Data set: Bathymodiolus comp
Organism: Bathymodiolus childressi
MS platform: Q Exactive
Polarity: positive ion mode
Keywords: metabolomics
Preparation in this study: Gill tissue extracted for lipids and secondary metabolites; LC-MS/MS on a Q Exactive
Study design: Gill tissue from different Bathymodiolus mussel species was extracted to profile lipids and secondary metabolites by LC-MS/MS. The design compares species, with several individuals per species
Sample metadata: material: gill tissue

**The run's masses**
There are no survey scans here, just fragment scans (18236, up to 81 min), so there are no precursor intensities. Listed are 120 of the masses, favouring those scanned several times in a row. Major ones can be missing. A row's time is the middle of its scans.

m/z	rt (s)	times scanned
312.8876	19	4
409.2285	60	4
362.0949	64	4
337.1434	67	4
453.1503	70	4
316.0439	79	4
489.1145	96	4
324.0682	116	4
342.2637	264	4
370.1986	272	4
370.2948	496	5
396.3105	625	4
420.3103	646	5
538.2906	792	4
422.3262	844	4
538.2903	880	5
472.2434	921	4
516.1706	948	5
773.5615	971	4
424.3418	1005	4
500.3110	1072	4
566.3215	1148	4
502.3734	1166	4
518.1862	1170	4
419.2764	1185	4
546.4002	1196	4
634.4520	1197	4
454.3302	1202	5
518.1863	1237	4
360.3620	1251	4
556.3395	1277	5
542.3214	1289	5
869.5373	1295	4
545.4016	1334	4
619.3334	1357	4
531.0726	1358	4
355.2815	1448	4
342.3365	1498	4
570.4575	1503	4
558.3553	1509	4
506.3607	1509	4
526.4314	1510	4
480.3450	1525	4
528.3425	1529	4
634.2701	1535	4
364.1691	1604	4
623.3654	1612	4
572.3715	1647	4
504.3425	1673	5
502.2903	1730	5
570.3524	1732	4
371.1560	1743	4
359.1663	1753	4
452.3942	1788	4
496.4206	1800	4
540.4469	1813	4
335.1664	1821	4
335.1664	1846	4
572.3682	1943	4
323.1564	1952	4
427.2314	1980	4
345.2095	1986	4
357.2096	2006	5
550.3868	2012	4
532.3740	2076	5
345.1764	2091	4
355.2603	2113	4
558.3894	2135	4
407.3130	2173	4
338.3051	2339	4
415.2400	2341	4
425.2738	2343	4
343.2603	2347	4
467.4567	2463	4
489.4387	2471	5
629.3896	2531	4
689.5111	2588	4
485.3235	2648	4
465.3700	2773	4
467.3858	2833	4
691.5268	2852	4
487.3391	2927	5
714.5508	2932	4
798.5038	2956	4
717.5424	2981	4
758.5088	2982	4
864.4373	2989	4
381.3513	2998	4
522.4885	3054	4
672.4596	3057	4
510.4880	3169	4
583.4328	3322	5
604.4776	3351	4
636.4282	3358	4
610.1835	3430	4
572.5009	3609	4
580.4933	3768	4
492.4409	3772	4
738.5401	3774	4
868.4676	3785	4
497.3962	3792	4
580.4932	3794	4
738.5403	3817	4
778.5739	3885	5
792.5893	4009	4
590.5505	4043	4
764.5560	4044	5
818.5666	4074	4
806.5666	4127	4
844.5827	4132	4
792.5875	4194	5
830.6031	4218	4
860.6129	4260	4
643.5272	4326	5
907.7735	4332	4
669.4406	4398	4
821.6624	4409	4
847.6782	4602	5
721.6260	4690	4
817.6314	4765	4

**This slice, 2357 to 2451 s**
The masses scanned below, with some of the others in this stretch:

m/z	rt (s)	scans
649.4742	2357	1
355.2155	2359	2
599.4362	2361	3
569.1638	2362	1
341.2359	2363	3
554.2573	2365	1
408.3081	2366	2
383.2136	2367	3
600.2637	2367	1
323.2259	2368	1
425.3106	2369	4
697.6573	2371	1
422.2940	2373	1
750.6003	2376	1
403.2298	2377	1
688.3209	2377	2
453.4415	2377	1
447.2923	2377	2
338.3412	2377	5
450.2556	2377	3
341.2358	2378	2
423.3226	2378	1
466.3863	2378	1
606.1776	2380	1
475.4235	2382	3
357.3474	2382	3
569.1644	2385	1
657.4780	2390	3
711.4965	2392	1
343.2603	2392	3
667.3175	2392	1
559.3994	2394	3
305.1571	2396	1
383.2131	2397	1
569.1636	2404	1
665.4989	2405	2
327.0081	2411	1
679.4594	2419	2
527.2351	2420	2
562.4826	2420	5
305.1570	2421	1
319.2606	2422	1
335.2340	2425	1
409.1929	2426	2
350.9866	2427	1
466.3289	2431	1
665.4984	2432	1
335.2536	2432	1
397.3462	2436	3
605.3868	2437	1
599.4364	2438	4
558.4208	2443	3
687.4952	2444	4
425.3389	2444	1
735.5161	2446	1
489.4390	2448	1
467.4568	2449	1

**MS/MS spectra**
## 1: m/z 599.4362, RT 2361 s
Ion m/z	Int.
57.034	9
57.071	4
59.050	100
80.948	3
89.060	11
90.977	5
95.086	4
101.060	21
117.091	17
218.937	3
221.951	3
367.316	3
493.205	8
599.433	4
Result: Tentatively CC(O)COC(C)COC(C)COC(C)COC(C)COCC(C)OCC(C)OCC(C)OCC(C)OCC(C)O or a related isomer (C30H62O11, [M+H]+). Estimated probability 0.52.
Annotated peaks: 599.433: C30H63O11+ precursor; 117.091: C6H13O2+; 101.060: C5H9O2+; 89.060: C4H9O2+; 59.050: C3H7O+; 57.071: C4H9+; 57.034: C3H5O+

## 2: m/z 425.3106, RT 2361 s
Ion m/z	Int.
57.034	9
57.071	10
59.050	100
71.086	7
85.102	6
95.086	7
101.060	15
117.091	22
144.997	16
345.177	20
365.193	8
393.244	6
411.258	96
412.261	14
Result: Likely PPG (7), CC(O)COC(C)COC(C)COC(C)COC(C)COC(C)COC(C)CO or a close isomer (C21H44O8, [M+H]+). Estimated probability 0.85. Likely class: Organooxygen compounds.
Annotated peaks: 117.091: C6H13O2+; 101.060: C5H9O2+; 95.086: C7H11+; 85.102: C6H13+; 71.086: C5H11+; 59.050: C3H7O+; 57.071: C4H9+; 57.034: C3H5O+
Chance of each structure for C21H44O8 [M+H]+: PPG (7), CC(O)COC(C)COC(C)COC(C)COC(C)COC(C)COC(C)CO: 33%; CC(O)COCC(C)OCC(C)OCC(C)OCC(C)OCC(C)OCC(C)O: 6%; something else: 61%

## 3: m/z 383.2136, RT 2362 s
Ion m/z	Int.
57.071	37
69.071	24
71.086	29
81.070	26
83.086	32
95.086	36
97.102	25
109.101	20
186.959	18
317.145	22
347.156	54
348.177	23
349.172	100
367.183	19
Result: Mass differences fit H2O + NH3 to 348.177. Low-mass fragments fit 109.101 C8H13+, 97.102 C7H13+, 95.086 C7H11+, 83.086 C6H11+, 81.070 C6H9+, 71.086 C5H11+, 69.071 C5H9+.

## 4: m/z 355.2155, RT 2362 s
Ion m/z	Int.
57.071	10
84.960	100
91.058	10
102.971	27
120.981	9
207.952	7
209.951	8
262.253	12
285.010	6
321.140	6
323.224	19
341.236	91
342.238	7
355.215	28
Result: Unknown.

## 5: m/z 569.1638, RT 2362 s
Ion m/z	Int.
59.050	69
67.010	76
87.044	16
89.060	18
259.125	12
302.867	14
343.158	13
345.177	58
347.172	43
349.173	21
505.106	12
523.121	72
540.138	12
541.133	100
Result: Low-mass fragments fit 89.060 C4H9O2+, 87.044 C4H7O2+. Possible markers: 89.060 (polyethylene glycol unit).

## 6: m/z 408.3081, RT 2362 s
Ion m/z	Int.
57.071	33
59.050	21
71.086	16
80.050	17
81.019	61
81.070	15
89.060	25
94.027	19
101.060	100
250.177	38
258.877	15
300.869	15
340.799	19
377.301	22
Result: Low-mass fragments fit 101.060 C5H9O2+, 89.060 C4H9O2+, 81.070 C6H9+, 80.050 C5H6N+, 71.086 C5H11+. Possible markers: 89.060 (polyethylene glycol unit).

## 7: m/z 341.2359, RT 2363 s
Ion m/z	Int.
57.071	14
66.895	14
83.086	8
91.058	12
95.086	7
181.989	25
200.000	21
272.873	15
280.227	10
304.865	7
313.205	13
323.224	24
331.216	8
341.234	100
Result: Mass differences fit C2H4 to 313.205. Low-mass fragments fit 95.086 C7H11+, 83.086 C6H11+.

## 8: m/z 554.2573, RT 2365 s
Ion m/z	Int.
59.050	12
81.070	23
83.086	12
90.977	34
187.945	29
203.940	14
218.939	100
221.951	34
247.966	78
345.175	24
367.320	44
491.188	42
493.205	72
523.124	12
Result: Low-mass fragments fit 83.086 C6H11+, 81.070 C6H9+, 59.050 C3H7O+.

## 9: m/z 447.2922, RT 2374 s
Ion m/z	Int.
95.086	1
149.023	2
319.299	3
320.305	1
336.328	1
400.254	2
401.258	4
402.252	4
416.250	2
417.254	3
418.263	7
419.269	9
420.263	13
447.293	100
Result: Tentative composition C21H44NaO8+. Another ion of the same compound would help confirm this.

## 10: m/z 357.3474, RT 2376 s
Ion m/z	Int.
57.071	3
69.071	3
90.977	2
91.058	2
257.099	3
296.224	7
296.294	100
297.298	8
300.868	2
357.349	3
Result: Tentative composition C21H45N2O2+.

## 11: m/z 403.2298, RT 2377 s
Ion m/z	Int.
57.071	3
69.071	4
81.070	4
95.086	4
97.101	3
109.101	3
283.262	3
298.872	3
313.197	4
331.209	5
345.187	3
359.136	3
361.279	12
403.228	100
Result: Low-mass fragments fit 109.101 C8H13+, 97.101 C7H13+, 95.086 C7H11+, 81.070 C6H9+, 69.071 C5H9+.

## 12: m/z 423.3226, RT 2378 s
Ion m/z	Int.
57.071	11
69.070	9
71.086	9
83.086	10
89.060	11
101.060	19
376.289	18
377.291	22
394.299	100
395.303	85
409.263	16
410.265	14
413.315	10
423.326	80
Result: Low-mass fragments fit 101.060 C5H9O2+, 89.060 C4H9O2+, 83.086 C6H11+, 71.086 C5H11+, 69.070 C5H9+.

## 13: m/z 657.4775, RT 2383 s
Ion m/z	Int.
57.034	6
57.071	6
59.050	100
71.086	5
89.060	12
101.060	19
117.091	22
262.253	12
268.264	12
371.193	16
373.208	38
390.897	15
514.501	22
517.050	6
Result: [M+H]+ of C33H68O12, probably PPG (11), CC(O)COC(C)COC(C)COC(C)COC(C)COC(C)COC(C)COC(C)COC(C)COC(C)COC(C)CO. Estimated probability 0.85. Likely class: Organooxygen compounds.
Annotated peaks: 373.208: C15H33O10+; 371.193: C15H31O10+; 117.091: C6H13O2+; 101.060: C5H9O2+; 89.060: C4H9O2+ (piece *COC(C)CO); 71.086: C5H11+; 59.050: C3H7O+; 57.071: C4H9+; 57.034: C3H5O+
Chance of each structure for C33H68O12 [M+H]+: PPG (11), CC(O)COC(C)COC(C)COC(C)COC(C)COC(C)COC(C)COC(C)COC(C)COC(C)COC(C)CO: 85%; something else: 15%

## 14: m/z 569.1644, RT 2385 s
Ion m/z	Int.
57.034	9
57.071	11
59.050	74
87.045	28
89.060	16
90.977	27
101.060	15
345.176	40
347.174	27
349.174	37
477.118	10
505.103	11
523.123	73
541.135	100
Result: Mass differences fit C2H4 to 541.135, C2H6O to 523.123. Low-mass fragments fit 101.060 C5H9O2+, 89.060 C4H9O2+, 87.045 C4H7O2+. Possible markers: 89.060 (polyethylene glycol unit).

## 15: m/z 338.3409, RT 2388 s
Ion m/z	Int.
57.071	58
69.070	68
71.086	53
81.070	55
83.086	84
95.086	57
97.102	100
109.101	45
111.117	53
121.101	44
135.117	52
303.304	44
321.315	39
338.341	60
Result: Composition C22H44NO+; not identified further. Possibly formed in the source. Estimated probability 1.00.
Annotated peaks: 338.341: C22H44NO+ precursor; 135.117: C10H15+; 121.101: C9H13+; 111.117: C8H15+; 109.101: C8H13+; 97.102: C7H13+; 95.086: C7H11+; 83.086: C6H11+; 81.070: C6H9+; 71.086: C5H11+; 69.070: C5H9+; 57.071: C4H9+

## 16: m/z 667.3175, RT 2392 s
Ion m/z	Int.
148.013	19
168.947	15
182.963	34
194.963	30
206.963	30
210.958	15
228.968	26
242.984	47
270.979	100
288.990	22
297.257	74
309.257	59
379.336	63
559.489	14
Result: No confident match or formula.

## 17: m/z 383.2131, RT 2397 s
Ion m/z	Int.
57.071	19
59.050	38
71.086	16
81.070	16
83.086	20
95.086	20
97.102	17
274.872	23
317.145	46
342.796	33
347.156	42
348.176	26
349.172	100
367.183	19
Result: Low-mass fragments fit 97.102 C7H13+, 95.086 C7H11+, 83.086 C6H11+, 81.070 C6H9+, 71.086 C5H11+.

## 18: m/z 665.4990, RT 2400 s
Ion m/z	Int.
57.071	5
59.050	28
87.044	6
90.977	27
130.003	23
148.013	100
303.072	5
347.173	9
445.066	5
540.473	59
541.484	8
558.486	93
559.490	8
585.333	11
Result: Composition C36H71N2NaO5P+; not identified further. Another ion of the same compound would help confirm this.

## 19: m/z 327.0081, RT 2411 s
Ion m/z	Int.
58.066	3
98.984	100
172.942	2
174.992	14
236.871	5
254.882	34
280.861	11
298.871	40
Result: Tentative composition C9H19Cl3O4P+. Estimated probability 0.66. Likely class: Organic phosphoric acids and derivatives.
Chance of each structure for C9H18Cl3O4P [M+H]+: Tris(1-chloro-2-propyl)phosphate, CC(CCl)OP(=O)(OC(C)CCl)OC(C)CCl: 22%; something else: 78%

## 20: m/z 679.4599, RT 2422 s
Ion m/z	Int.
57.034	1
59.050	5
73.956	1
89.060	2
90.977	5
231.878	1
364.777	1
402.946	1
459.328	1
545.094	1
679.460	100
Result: Composition C33H68NaO12+; not identified further. Another ion of the same compound would help confirm this.

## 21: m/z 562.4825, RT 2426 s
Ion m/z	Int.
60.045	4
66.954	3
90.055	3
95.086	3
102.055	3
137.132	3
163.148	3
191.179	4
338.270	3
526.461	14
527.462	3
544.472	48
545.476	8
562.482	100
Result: Likely formula C35H63NO4 ([M+H]+, ion C35H64NO4+). Estimated probability 0.98.
Annotated peaks: 562.482: C35H64NO4+ precursor; 544.472: C35H62NO3+ loss of H2O; 338.270: C20H36NO3+; 191.179: C14H23+; 163.148: C12H19+; 137.132: C10H17+; 102.055: C4H8NO2+; 95.086: C7H11+; 90.055: C3H8NO2+; 60.045: C2H6NO+
Chance of each structure for C35H63NO4 [M+H]+: 35-aminobacteriohopane-31,32,33,34-tetrol, CC(CC(O)C(O)C(O)C(O)CN)C1CCC2(C)C1CCC1(C)C2CCC2C3(C)CCCC(C)(C)C3CCC21C: 16%; CC(C(O)C(O)C(O)C(O)CN)C1CCC2(C)C1CCC1(C)C2CCC2C3(C)CCC(C)C(C)(C)C3CCC21C (in silico): 5%; something else: 79%

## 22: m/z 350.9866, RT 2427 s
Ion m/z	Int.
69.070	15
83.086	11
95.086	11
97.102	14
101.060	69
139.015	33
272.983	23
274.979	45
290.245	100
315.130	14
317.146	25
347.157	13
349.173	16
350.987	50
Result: Low-mass fragments fit 101.060 C5H9O2+, 97.102 C7H13+, 95.086 C7H11+, 83.086 C6H11+, 69.070 C5H9+.

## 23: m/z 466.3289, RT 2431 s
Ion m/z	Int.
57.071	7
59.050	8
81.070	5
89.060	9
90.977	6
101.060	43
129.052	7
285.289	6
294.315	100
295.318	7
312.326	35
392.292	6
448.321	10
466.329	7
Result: Composition C23H49NO6P+; not identified further.

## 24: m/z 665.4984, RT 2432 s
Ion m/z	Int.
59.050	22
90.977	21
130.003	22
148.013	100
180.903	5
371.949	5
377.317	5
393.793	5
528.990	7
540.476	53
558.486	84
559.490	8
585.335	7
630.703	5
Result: Likely formula C36H71N2O5P ([M+Na]+, ion C36H71N2NaO5P+). Another ion of the same compound would help confirm this. Estimated probability 0.82.
Annotated peaks: 540.476: C34H63NNaO2+; 377.317: C23H41N2O2+; 148.013: C2H8NNaO3P+; 59.050: C3H7O+

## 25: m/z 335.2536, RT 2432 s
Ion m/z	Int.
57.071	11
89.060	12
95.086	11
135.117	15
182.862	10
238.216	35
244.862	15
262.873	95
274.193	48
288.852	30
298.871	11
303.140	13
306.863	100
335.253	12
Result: Low-mass fragments fit 135.117 C10H15+, 95.086 C7H11+, 89.060 C4H9O2+.

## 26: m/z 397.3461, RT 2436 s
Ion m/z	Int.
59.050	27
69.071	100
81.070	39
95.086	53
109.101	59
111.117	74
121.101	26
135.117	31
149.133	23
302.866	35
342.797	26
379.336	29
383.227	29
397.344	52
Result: Mass differences fit H2O to 379.336. Candidate ion formulas, none certain: C28H45O+, score 0.90. Assuming C28H45O+: fragments: 379.336 C28H43+, 149.133 C11H17+, 135.117 C10H15+, 121.101 C9H13+, 111.117 C8H15+, 109.101 C8H13+, 95.086 C7H11+, 81.070 C6H9+, 69.071 C5H9+, 59.050 C3H7O+.

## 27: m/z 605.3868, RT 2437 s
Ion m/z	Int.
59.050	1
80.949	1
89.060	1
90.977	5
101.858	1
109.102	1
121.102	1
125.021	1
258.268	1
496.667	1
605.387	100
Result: Low-mass fragments fit 121.102 C9H13+, 109.102 C8H13+, 89.060 C4H9O2+. Possible markers: 89.060 (polyethylene glycol unit).

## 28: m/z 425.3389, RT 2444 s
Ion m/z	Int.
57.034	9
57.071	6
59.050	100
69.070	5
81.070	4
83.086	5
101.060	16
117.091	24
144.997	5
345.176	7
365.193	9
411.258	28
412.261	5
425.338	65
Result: Low-mass fragments fit 117.091 C6H13O2+, 101.060 C5H9O2+, 69.070 C5H9+.

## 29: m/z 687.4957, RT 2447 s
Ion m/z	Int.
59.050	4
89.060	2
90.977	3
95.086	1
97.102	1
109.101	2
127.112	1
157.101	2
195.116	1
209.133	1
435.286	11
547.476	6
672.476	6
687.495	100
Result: Tentative composition C38H72O8P+. This spectrum alone may not be enough to confirm it.

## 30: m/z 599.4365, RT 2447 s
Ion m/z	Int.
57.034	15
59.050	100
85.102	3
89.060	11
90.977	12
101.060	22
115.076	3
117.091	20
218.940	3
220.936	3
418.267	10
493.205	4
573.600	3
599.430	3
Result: Tentatively CC(O)COC(C)COC(C)COC(C)COC(C)COCC(C)OCC(C)OCC(C)OCC(C)OCC(C)O or a related isomer (C30H62O11, [M+H]+). Estimated probability 0.52.
Annotated peaks: 117.091: C6H13O2+; 101.060: C5H9O2+; 89.060: C4H9O2+; 59.050: C3H7O+; 57.034: C3H5O+

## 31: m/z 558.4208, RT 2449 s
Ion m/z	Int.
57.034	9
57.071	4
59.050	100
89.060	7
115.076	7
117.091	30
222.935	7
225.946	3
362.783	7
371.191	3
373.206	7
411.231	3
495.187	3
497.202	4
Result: Tentatively PPG (9), CC(O)COC(C)COC(C)COC(C)COC(C)COC(C)COC(C)COC(C)COC(C)CO (C27H56O10, [M+NH4]+). Estimated probability 0.56.
Annotated peaks: 117.091: C6H13O2+; 115.076: C6H11O2+; 89.060: C4H9O2+; 59.050: C3H7O+; 57.034: C3H5O+
Chance of each structure for C27H56O10 [M+NH4]+: PPG (9), CC(O)COC(C)COC(C)COC(C)COC(C)COC(C)COC(C)COC(C)COC(C)CO: 56%; something else: 44%

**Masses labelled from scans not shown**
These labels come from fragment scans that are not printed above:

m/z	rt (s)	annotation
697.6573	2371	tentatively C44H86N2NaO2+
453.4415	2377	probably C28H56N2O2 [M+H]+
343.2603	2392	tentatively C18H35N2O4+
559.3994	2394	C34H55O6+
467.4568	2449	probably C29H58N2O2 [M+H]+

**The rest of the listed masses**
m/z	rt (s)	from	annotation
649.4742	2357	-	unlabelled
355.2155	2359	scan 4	unlabelled
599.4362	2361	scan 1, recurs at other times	tentatively CC(O)COC(C)COC(C)COC(C)COC(C)COCC(C)OCC(C)OCC(C)OCC(C)OCC(C)O or an isomer, C30H62O11 [M+H]+, usually a lab contaminant (perhaps background, or a peak's tail)
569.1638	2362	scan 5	unlabelled
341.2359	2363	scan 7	unlabelled
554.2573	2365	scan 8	unlabelled
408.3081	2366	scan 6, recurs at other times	unlabelled (perhaps background, or a peak's tail)
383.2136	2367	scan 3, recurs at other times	unlabelled (perhaps background, or a peak's tail)
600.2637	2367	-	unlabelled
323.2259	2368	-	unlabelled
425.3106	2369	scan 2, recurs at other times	likely PPG (7) or an isomer, C21H44O8 [M+H]+, usually a lab contaminant (perhaps background, or a peak's tail)
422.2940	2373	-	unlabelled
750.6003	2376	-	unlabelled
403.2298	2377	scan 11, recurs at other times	unlabelled (perhaps background, or a peak's tail)
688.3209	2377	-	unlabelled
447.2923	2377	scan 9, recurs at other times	tentatively C21H44NaO8+ (perhaps background, or a peak's tail)
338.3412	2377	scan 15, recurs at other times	C22H44NO+ (perhaps background, or a peak's tail)
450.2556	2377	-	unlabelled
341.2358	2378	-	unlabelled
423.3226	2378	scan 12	unlabelled
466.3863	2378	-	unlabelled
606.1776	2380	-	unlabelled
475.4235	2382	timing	probably [M+Na]+ of the molecule that gives 453.4415 (C28H56N2O2)
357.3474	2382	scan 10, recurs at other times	tentatively C21H45N2O2+ (perhaps background, or a peak's tail)
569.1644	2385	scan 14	unlabelled
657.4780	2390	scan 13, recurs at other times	likely PPG (11), C33H68O12 [M+H]+, usually a lab contaminant (perhaps background, or a peak's tail)
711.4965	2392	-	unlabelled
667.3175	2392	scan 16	unlabelled
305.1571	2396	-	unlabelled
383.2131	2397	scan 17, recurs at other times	unlabelled (perhaps background, or a peak's tail)
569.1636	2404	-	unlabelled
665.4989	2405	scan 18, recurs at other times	probably C36H71N2NaO5P+ (perhaps background, or a peak's tail)
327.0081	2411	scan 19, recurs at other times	tentatively C9H19Cl3O4P+ (perhaps background, or a peak's tail)
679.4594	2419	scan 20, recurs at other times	probably C33H68NaO12+ (perhaps background, or a peak's tail)
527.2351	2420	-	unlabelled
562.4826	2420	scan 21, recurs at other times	probably C35H63NO4 [M+H]+ (perhaps background, or a peak's tail)
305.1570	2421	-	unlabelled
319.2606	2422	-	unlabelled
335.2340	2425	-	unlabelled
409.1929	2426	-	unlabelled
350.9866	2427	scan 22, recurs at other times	unlabelled (perhaps background, or a peak's tail)
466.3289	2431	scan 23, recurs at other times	probably C23H49NO6P+ (perhaps background, or a peak's tail)
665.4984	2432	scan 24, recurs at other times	probably C36H71N2O5P [M+Na]+ (perhaps background, or a peak's tail)
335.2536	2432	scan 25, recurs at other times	unlabelled (perhaps background, or a peak's tail)
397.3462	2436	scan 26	unlabelled
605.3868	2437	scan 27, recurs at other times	unlabelled (perhaps background, or a peak's tail)
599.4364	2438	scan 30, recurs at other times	tentatively CC(O)COC(C)COC(C)COC(C)COC(C)COCC(C)OCC(C)OCC(C)OCC(C)OCC(C)O or an isomer, C30H62O11 [M+H]+, usually a lab contaminant (perhaps background, or a peak's tail)
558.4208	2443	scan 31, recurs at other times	tentatively PPG (9), C27H56O10 [M+NH4]+, usually a lab contaminant (perhaps background, or a peak's tail)
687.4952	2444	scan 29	tentatively C38H72O8P+
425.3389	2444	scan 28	unlabelled
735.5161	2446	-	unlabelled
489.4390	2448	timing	probably [M+Na]+ of the molecule that gives 467.4568 (C29H58N2O2)

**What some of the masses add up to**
- At 2377 s, 2 masses probably come from one molecule, C28H56N2O2: 453.4415 [M+H]+ and 475.4235 [M+Na]+.
- At 2449 s, 2 masses probably come from one molecule, C29H58N2O2: 467.4568 [M+H]+ and 489.4390 [M+Na]+.